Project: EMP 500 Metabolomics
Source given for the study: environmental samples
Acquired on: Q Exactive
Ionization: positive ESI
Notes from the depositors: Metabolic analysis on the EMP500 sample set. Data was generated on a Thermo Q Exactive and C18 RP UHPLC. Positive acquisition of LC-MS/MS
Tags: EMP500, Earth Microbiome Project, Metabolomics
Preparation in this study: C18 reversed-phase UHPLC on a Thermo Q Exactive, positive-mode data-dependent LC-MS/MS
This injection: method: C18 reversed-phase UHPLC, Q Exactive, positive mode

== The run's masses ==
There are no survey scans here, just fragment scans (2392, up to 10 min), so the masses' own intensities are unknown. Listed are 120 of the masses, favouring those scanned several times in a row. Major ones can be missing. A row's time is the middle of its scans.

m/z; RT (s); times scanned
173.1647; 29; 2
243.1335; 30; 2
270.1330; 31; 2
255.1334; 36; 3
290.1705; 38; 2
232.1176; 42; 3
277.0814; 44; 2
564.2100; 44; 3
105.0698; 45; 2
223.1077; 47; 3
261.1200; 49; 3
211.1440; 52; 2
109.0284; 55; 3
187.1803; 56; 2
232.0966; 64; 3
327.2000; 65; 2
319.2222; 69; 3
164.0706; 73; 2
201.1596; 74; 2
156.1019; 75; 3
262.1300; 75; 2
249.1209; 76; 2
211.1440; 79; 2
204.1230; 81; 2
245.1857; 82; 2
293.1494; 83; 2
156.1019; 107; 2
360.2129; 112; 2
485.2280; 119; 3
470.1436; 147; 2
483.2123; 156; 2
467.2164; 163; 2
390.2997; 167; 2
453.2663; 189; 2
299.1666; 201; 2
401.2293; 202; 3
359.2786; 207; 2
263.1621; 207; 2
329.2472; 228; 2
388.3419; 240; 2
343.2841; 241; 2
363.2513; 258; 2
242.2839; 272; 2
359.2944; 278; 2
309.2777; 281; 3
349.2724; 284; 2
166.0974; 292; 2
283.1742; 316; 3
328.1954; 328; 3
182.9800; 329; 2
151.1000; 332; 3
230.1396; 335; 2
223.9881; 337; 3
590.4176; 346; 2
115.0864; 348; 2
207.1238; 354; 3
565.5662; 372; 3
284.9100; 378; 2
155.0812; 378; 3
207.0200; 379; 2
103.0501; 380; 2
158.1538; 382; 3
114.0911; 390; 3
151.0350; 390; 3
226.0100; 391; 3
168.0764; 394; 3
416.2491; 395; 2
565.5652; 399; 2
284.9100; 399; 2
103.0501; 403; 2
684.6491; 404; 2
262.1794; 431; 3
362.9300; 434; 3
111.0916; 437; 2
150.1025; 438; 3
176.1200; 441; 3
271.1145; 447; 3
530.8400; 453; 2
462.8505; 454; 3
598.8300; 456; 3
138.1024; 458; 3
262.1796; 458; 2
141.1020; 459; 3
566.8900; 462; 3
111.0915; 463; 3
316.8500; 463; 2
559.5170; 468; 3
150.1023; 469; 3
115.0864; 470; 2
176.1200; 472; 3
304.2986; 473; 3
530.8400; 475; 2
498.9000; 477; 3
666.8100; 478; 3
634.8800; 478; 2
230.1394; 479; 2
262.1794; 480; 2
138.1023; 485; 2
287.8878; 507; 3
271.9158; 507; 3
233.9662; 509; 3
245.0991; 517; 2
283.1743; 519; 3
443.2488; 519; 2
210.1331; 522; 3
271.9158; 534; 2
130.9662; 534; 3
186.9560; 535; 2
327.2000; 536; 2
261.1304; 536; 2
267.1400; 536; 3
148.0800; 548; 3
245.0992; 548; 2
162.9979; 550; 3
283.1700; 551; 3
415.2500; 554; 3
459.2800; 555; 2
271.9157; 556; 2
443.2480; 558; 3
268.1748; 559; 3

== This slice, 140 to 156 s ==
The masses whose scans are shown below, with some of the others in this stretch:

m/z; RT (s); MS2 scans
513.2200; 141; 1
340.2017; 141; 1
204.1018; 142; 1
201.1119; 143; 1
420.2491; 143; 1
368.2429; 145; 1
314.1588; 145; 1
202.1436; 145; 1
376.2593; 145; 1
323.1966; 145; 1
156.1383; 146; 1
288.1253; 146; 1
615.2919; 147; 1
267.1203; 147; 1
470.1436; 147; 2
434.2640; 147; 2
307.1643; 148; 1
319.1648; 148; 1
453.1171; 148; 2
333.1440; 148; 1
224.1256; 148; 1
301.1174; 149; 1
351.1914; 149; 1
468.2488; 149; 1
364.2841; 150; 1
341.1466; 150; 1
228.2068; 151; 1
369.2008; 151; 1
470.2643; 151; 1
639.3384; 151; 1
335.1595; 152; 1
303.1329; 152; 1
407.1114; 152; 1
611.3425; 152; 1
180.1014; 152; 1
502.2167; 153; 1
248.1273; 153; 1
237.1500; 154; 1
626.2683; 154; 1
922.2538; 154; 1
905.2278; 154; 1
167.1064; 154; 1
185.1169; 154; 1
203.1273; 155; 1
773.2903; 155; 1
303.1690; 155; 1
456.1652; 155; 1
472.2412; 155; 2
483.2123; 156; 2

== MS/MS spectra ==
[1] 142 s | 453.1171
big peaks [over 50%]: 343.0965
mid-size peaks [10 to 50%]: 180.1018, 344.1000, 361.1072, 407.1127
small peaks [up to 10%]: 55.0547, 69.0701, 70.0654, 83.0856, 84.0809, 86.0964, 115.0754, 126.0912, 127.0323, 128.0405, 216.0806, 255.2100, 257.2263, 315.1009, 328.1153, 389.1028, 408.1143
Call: C24H21O9+; most likely C24H20O9 as [M+H]+. No structure assigned. A better scan would help confirm this. Estimated probability 0.83.
Fragment ions:
  69.0701: C5H9+
  83.0856: C6H11+
  343.0965: C22H15O4+ (loss of C2H6O5)
  361.1072: C22H17O5+ (loss of C2H4O4)
  389.1028: C23H17O6+ (loss of CH2O2 + H2O)
  407.1127: C23H19O7+ (loss of CH2O2)
Ranked candidates for C24H20O9 [M+H]+:
  O=C(O)Cc1ccc(O)c(-c2cc(CC(=O)O)cc(-c3cc(CC(=O)O)ccc3O)c2O)c1 (11%)
  O=C(O)Cc1ccc(Oc2cc(CC(=O)O)cc(Oc3ccc(CC(=O)O)cc3)c2O)cc1 (in silico) (11%)
  not listed (78%)

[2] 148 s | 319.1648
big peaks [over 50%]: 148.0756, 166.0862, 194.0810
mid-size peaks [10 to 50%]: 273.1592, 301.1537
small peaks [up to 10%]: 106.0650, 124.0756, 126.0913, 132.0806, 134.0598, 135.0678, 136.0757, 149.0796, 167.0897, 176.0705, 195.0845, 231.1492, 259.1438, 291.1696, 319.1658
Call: The ion is C17H23N2O4+. Estimated probability 1.00.
Fragment ions:
  124.0756: C7H10NO+ (loss of C10H13NO3)
  148.0756: C9H10NO+ (loss of C8H13NO3)
  166.0862: C9H12NO2+ (loss of C8H11NO2)
  176.0705: C10H10NO2+ (loss of C7H13NO2)
  194.0810: C10H12NO3+ (loss of C7H11NO)
  231.1492: C14H19N2O+ (loss of C3H4O3)
  259.1438: C15H19N2O2+ (loss of C2H4O2)
  273.1592: C16H21N2O2+ (loss of CH2O2)
  301.1537: C17H21N2O3+ (loss of H2O)
  319.1658: C17H23N2O4+ (precursor)

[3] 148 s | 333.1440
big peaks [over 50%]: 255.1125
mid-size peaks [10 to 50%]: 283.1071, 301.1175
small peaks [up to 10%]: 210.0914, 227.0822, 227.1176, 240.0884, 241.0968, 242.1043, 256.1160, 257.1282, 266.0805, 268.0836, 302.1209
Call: C17H21N2O5+; most likely C17H20N2O5 as [M+H]+. No structure assigned. Estimated probability 0.99.
Fragment ions:
  227.0822: C13H11N2O2+ (loss of C4H10O3)
  227.1176: C14H15N2O+ (loss of C3H6O4)
  241.0968: C14H13N2O2+ (loss of C3H8O3)
  255.1125: C15H15N2O2+ (loss of C2H6O3)
  257.1282: C15H17N2O2+ (loss of C2H4O3)
  283.1071: C16H15N2O3+
  301.1175: C16H17N2O4+ (loss of CH4O)

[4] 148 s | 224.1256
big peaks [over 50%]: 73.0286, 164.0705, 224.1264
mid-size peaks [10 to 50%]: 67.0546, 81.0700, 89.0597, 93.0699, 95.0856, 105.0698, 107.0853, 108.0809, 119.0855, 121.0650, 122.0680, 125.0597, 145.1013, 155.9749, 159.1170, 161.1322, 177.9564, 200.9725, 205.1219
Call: Best ion formula, uncertain: C10H19NNaO3+. This ion alone may not settle the call. Estimated probability 0.88.
Fragment ions:
  67.0546: C5H7+ (loss of C5H12NNaO3)
  73.0286: C3H5O2+ (loss of C7H14NNaO)
  81.0700: C6H9+ (loss of C4H10NNaO3)
  89.0597: C4H9O2+ (loss of C6H10NNaO)
  93.0699: C7H9+
  95.0856: C7H11+ (loss of C3H8NNaO3)
  105.0698: C8H9+
  107.0853: C8H11+
  108.0809: C7H10N+
  119.0855: C9H11+
  121.0650: C8H9O+
  125.0597: C7H9O2+
  224.1264: C10H19NNaO3+ (precursor)

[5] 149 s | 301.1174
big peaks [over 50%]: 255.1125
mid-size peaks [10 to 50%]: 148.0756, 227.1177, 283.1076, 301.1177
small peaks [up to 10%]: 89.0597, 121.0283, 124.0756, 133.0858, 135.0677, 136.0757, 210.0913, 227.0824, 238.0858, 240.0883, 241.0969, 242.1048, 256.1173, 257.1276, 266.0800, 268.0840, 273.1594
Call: The ion is C16H17N2O4+. Estimated probability 0.94.
Fragment ions:
  124.0756: C7H10NO+ (loss of C9H7NO3)
  148.0756: C9H10NO+ (loss of C7H7NO3)
  227.0824: C13H11N2O2+ (loss of C3H6O2)
  227.1177: C14H15N2O+ (loss of C2H2O3)
  241.0969: C14H13N2O2+ (loss of C2H4O2)
  255.1125: C15H15N2O2+ (loss of CH2O2)
  283.1076: C16H15N2O3+ (loss of H2O)
  301.1177: C16H17N2O4+ (precursor)

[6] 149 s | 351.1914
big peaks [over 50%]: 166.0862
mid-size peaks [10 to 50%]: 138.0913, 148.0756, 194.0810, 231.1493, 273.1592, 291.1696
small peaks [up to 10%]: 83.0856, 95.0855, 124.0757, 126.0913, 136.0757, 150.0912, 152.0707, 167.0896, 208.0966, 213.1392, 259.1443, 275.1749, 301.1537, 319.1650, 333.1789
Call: Best ion formula, uncertain: C18H27N2O5+. Estimated probability 0.64.
Fragment ions:
  95.0855: C7H11+
  126.0913: C7H12NO+
  136.0757: C8H10NO+
  138.0913: C8H12NO+
  148.0756: C9H10NO+
  150.0912: C9H12NO+
  166.0862: C9H12NO2+ (loss of C9H15NO3)
  194.0810: C10H12NO3+ (loss of C8H15NO2)
  208.0966: C11H14NO3+ (loss of C7H13NO2)
  231.1493: C14H19N2O+ (loss of C4H8O4)
  273.1592: C16H21N2O2+ (loss of C2H6O3)
  275.1749: C16H23N2O2+ (loss of C2H4O3)
  291.1696: C16H23N2O3+ (loss of C2H4O2)
  301.1537: C17H21N2O3+
  319.1650: C17H23N2O4+ (loss of CH4O)

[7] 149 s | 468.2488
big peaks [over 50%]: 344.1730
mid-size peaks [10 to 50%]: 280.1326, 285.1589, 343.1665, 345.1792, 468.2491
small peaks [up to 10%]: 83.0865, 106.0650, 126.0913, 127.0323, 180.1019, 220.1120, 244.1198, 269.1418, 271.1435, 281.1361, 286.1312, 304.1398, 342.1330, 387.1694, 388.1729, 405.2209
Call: Ranked ion formulas (unconfirmed): C26H34N3O5+ 0.71. Top candidate: [M+H]+ of C26H33N3O5. Assuming C26H34N3O5+: fragments: 387.1694 C24H23N2O3+, 343.1665 C19H23N2O4+, 342.1330 C19H20NO5+, 285.1589 C17H21N2O2+, 280.1326 C18H18NO2+, 271.1435 C16H19N2O2+.

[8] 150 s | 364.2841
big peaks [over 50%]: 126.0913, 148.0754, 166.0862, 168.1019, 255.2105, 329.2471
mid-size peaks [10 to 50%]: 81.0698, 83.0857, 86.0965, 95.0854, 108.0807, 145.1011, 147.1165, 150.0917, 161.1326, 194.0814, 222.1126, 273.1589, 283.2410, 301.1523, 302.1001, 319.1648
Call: The ion is C22H38NO3+. Estimated probability 1.00. Class: Steroids and steroid derivatives.
Fragment ions:
  81.0698: C6H9+
  83.0857: C6H11+
  95.0854: C7H11+
  145.1011: C11H13+
  147.1165: C11H15+
  150.0917: C9H12NO+
  161.1326: C12H17+
  166.0862: C9H12NO2+ (loss of C13H26O)
  168.1019: C9H14NO2+ (loss of C13H24O)
  194.0814: C10H12NO3+ (loss of C12H26)
  222.1126: C12H16NO3+ (loss of C10H22)
  255.2105: C19H27+
  283.2410: C21H31+
  329.2471: C22H33O2+ (loss of H2O + NH3)

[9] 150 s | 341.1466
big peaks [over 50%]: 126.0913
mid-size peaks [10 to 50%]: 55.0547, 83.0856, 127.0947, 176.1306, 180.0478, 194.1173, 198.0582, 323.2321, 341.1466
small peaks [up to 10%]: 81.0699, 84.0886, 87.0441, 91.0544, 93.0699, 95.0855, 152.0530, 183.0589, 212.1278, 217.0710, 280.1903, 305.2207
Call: C17H22N2NaO4+; most likely C17H22N2O4 as [M+Na]+. No structure assigned. This ion alone may not settle the call. Estimated probability 0.76.
Fragment ions:
  55.0547: C4H7+
  83.0856: C6H11+
  126.0913: C7H12NO+
  176.1306: C11H16N2+•
  194.1173: C11H16NO2+ (loss of C6H6NNaO2)
  212.1278: C11H18NO3+ (loss of C6H4NNaO)
  341.1466: C17H22N2NaO4+ (precursor)

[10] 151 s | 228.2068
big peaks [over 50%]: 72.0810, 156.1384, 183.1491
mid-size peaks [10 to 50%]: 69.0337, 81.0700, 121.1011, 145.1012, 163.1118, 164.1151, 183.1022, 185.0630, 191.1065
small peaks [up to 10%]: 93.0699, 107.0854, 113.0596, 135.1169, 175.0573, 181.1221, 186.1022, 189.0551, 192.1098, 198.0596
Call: The ion is C12H26N3O+. A better scan would help confirm this. Estimated probability 0.94.
Fragment ions:
  69.0337: C4H5O+ (loss of C8H21N3)
  72.0810: C4H10N+ (loss of C8H16N2O)
  81.0700: C6H9+ (loss of C6H17N3O)
  93.0699: C7H9+
  107.0854: C8H11+
  121.1011: C9H13+
  135.1169: C10H15+
  156.1384: C9H18NO+ (loss of C3H8N2)
  183.1491: C10H19N2O+ (loss of C2H7N)

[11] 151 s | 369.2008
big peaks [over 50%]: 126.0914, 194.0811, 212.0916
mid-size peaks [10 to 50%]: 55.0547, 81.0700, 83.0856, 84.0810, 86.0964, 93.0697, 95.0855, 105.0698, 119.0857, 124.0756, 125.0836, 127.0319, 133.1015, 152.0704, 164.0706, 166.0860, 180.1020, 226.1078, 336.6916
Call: Fragments with one fitting formula: 152.0704 C8H10NO2+, 133.1015 C10H13+, 126.0914 C7H12NO+, 124.0756 C7H10NO+, 119.0857 C9H11+, 105.0698 C8H9+, 95.0855 C7H11+, 93.0697 C7H9+, 86.0964 C5H12N+, 84.0810 C5H10N+, 83.0856 C6H11+, 81.0700 C6H9+, 55.0547 C4H7+. Possible markers: 86.0964 (leucine or isoleucine immonium), 84.0810 (lysine or pipecolate immonium). Ranked ion formulas (unconfirmed): C18H29N2O6+ 0.31.

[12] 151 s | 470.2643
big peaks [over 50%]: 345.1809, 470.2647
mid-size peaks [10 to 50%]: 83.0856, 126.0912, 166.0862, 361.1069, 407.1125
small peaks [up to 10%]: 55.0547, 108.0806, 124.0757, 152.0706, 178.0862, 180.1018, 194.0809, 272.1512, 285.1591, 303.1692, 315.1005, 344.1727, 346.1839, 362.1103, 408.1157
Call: Best ion formula, uncertain: C26H36N3O5+. May be an in-source fragment. Estimated probability 0.87.
Fragment ions:
  55.0547: C4H7+
  83.0856: C6H11+
  126.0912: C7H12NO+
  166.0862: C9H12NO2+
  178.0862: C10H12NO2+
  180.1018: C10H14NO2+
  285.1591: C17H21N2O2+ (loss of C9H15NO3)
  345.1809: C19H25N2O4+ (loss of C7H11NO)
  470.2647: C26H36N3O5+ (precursor)

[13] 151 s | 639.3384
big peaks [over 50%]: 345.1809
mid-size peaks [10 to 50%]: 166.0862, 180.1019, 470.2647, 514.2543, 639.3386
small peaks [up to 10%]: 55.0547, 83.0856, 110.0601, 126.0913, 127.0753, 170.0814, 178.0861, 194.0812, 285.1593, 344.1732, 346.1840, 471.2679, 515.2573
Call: C34H47N4O8+; most likely C34H46N4O8 as [M+H]+. No structure assigned. Estimated probability 0.89. Class: Tetrapyrroles and derivatives.
Fragment ions:
  83.0856: C6H11+
  126.0913: C7H12NO+
  166.0862: C9H12NO2+
  170.0814: C8H12NO3+
  180.1019: C10H14NO2+
  345.1809: C19H25N2O4+
  470.2647: C26H36N3O5+ (loss of C8H11NO3)
  514.2543: C27H36N3O7+ (loss of C7H11NO)
  639.3386: C34H47N4O8+ (precursor)

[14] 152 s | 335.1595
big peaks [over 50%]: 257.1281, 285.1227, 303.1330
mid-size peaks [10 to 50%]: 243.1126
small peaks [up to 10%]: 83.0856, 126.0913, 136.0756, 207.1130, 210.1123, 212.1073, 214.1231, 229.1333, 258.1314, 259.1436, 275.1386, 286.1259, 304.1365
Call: C17H23N2O5+; most likely C17H22N2O5 as [M+H]+. No structure assigned. Estimated probability 0.99.
Fragment ions:
  126.0913: C7H12NO+
  210.1123: C11H16NO3+ (loss of C6H7NO2)
  229.1333: C14H17N2O+ (loss of C3H6O4)
  243.1126: C14H15N2O2+ (loss of C3H8O3)
  257.1281: C15H17N2O2+ (loss of C2H6O3)
  259.1436: C15H19N2O2+ (loss of C2H4O3)
  285.1227: C16H17N2O3+
  303.1330: C16H19N2O4+ (loss of CH4O)

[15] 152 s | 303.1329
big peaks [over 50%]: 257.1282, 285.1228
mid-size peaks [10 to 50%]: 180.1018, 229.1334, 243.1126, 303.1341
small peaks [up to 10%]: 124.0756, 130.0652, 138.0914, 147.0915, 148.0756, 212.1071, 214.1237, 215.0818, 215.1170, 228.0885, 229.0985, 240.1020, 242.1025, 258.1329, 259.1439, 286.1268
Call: The ion is C16H19N2O4+. Estimated probability 1.00.
Fragment ions:
  124.0756: C7H10NO+ (loss of C9H9NO3)
  147.0915: C9H11N2+ (loss of C7H8O4)
  148.0756: C9H10NO+ (loss of C7H9NO3)
  180.1018: C10H14NO2+ (loss of C6H5NO2)
  212.1071: C14H14NO+ (loss of C2H5NO3)
  229.1334: C14H17N2O+ (loss of C2H2O3)
  243.1126: C14H15N2O2+ (loss of C2H4O2)
  257.1282: C15H17N2O2+ (loss of CH2O2)
  285.1228: C16H17N2O3+ (loss of H2O)
  303.1341: C16H19N2O4+ (precursor)

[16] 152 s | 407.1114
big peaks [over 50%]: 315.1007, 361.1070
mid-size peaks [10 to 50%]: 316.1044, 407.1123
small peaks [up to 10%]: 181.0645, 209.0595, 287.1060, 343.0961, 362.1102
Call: C23H19O7+; most likely C23H18O7 as [M+H]+. No structure assigned. Estimated probability 0.71.
Fragment ions:
  287.1060: C20H15O2+ (loss of C3H4O5)
  315.1007: C21H15O3+ (loss of C2H4O4)
  361.1070: C22H17O5+ (loss of CH2O2)
  407.1123: C23H19O7+ (precursor)

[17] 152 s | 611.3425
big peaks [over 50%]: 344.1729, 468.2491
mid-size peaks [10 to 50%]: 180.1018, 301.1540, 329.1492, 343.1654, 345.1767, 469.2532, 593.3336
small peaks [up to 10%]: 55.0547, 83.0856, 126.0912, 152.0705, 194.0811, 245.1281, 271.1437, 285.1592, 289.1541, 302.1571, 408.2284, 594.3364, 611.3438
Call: C33H47N4O7+; most likely C33H46N4O7 as [M+H]+. No structure assigned. Estimated probability 0.97. Class: Tetrapyrroles and derivatives.
Fragment ions:
  55.0547: C4H7+
  83.0856: C6H11+
  126.0912: C7H12NO+
  180.1018: C10H14NO2+
  194.0811: C10H12NO3+
  245.1281: C14H17N2O2+
  285.1592: C17H21N2O2+
  289.1541: C16H21N2O3+
  301.1540: C17H21N2O3+
  329.1492: C18H21N2O4+
  343.1654: C19H23N2O4+
  344.1729: C19H24N2O4+•
  468.2491: C26H34N3O5+ (loss of C7H13NO2)
  593.3336: C33H45N4O6+ (loss of H2O)
  611.3438: C33H47N4O7+ (precursor)

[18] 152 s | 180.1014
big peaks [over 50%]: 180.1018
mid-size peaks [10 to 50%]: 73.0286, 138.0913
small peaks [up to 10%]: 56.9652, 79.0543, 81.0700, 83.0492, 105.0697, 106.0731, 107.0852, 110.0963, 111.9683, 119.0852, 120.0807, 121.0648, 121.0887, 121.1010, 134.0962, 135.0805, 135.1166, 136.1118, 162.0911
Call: The ion is C10H14NO2+. Estimated probability 0.99.
Fragment ions:
  73.0286: C3H5O2+ (loss of C7H9N)
  79.0543: C6H7+ (loss of C4H7NO2)
  81.0700: C6H9+ (loss of C4H5NO2)
  83.0492: C5H7O+ (loss of C5H7NO)
  105.0697: C8H9+ (loss of C2H5NO2)
  107.0852: C8H11+ (loss of C2H3NO2)
  110.0963: C7H12N+ (loss of C3H2O2)
  119.0852: C9H11+ (loss of CH3NO2)
  120.0807: C8H10N+ (loss of C2H4O2)
  121.0648: C8H9O+ (loss of C2H5NO)
  121.0887: C8H11N+•
  121.1010: C9H13+ (loss of CHNO2)
  134.0962: C9H12N+ (loss of CH2O2)
  135.0805: C9H11O+ (loss of CH3NO)
  136.1118: C9H14N+ (loss of CO2)
  138.0913: C8H12NO+ (loss of C2H2O)
  162.0911: C10H12NO+ (loss of H2O)
  180.1018: C10H14NO2+ (precursor)

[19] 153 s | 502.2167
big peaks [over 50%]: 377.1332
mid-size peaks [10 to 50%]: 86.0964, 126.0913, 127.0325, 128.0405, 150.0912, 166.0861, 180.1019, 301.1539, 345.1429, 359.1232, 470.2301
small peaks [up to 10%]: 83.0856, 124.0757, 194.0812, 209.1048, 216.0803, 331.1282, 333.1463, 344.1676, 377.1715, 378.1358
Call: Fragments with one fitting formula: 150.0912 C9H12NO+, 126.0913 C7H12NO+, 124.0757 C7H10NO+, 86.0964 C5H12N+, 83.0856 C6H11+.

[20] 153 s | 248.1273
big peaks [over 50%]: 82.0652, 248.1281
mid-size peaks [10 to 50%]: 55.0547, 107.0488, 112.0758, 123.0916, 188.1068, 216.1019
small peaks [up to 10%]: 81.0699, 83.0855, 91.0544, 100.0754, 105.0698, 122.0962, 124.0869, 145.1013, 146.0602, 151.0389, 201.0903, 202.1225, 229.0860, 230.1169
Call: The ion is C14H18NO3+. Estimated probability 0.92.
Fragment ions:
  55.0547: C4H7+ (loss of C10H11NO3)
  82.0652: C5H8N+ (loss of C9H10O3)
  91.0544: C7H7+ (loss of C7H11NO3)
  100.0754: C5H10NO+ (loss of C9H8O2)
  105.0698: C8H9+ (loss of C6H9NO3)
  107.0488: C7H7O+ (loss of C7H11NO2)
  112.0758: C6H10NO+ (loss of C8H8O2)
  122.0962: C8H12N+ (loss of C6H6O3)
  145.1013: C11H13+ (loss of C3H5NO3)
  146.0602: C9H8NO+ (loss of C5H10O2)
  151.0389: C8H7O3+ (loss of C6H11N)
  188.1068: C12H14NO+ (loss of C2H4O2)
  201.0903: C13H13O2+ (loss of CH5NO)
  202.1225: C13H16NO+ (loss of CH2O2)
  216.1019: C13H14NO2+ (loss of CH4O)
  230.1169: C14H16NO2+ (loss of H2O)
  248.1281: C14H18NO3+ (precursor)
Ranked candidates for C14H17NO3 [M+H]+:
  Securitinine, COC1CCN2C3C=CC4=CC(=O)OC4(C3)C2C1 (28%)
  COC(C(=O)OC(C#N)C(C)C)c1ccccc1 (4%)
  not listed (68%)

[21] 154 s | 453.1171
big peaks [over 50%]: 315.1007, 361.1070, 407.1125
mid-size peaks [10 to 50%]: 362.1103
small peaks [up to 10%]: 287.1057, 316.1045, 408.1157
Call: C24H21O9+; most likely C24H20O9 as [M+H]+. No structure assigned. Estimated probability 0.92.
Fragment ions:
  315.1007: C21H15O3+ (loss of C3H6O6)
  361.1070: C22H17O5+ (loss of C2H4O4)
  407.1125: C23H19O7+ (loss of CH2O2)
Ranked candidates for C24H20O9 [M+H]+:
  O=C(O)Cc1ccc(O)c(-c2cc(CC(=O)O)cc(-c3cc(CC(=O)O)ccc3O)c2O)c1 (14%)
  O=C(O)Cc1ccc(Oc2cc(CC(=O)O)cc(Oc3ccc(CC(=O)O)cc3)c2O)cc1 (in silico) (13%)
  not listed (73%)

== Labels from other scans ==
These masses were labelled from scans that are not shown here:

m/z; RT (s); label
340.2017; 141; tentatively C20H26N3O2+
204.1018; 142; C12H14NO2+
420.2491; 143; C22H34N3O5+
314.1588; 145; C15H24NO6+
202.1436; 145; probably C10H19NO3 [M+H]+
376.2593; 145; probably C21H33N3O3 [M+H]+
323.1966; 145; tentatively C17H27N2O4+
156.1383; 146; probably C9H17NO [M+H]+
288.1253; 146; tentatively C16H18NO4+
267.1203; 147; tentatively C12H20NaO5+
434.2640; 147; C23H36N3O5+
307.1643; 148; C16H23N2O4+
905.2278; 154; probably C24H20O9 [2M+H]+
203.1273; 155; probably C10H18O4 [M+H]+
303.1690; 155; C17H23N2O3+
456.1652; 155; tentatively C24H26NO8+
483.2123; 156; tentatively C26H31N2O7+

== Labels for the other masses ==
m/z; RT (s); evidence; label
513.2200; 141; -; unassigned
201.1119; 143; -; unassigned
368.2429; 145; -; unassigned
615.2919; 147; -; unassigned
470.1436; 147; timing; probably [M+NH4]+ of the molecule that gives 453.1171 (C24H20O9)
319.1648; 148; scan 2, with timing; probably [M+H]+ of the molecule that gives 341.1466 (C17H22N2O4)
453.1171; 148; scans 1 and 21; probably C24H20O9 [M+H]+
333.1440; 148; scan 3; probably C17H20N2O5 [M+H]+
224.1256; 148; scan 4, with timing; probably [M+Na]+ of the molecule that gives 202.1436 (C10H19NO3)
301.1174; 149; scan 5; C16H17N2O4+
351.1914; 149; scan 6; tentatively C18H27N2O5+
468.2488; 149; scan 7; unassigned
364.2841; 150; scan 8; C22H38NO3+
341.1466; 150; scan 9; probably C17H22N2O4 [M+Na]+
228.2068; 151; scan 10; probably C12H26N3O+
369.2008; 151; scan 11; unassigned
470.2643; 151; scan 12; tentatively C26H36N3O5+
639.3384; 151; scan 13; probably C34H46N4O8 [M+H]+
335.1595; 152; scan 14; probably C17H22N2O5 [M+H]+
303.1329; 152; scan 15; C16H19N2O4+
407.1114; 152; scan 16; probably C23H18O7 [M+H]+
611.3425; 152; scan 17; probably C33H46N4O7 [M+H]+
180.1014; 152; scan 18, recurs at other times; C10H14NO2+ (perhaps background, or a peak's tail)
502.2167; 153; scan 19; unassigned
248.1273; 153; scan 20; C14H18NO3+
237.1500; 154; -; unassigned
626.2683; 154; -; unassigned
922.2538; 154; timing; probably [2M+NH4]+ of the molecule that gives 905.2278 (C24H20O9)
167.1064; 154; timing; probably [M+H-2H2O]+ of the molecule that gives 203.1273 (C10H18O4)
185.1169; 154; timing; probably [M+H-H2O]+ of the molecule that gives 203.1273 (C10H18O4)
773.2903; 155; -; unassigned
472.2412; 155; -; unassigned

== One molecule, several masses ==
- At 145 s, 2 masses probably come from one molecule, C10H19NO3: 202.1436 [M+H]+ and 224.1256 [M+Na]+.
- At 148 s, 2 masses probably come from one molecule, C24H20O9: 453.1171 [M+H]+ and 470.1436 [M+NH4]+.
- At 150 s, 2 masses probably come from one molecule, C17H22N2O4: 341.1466 [M+Na]+ and 319.1648 [M+H]+.
- At 154 s, 2 masses probably come from one molecule, C24H20O9: 905.2278 [2M+H]+ and 922.2538 [2M+NH4]+.
- At 155 s, 3 masses probably come from one molecule, C10H18O4: 203.1273 [M+H]+, 185.1169 [M+H-H2O]+ and 167.1064 [M+H-2H2O]+.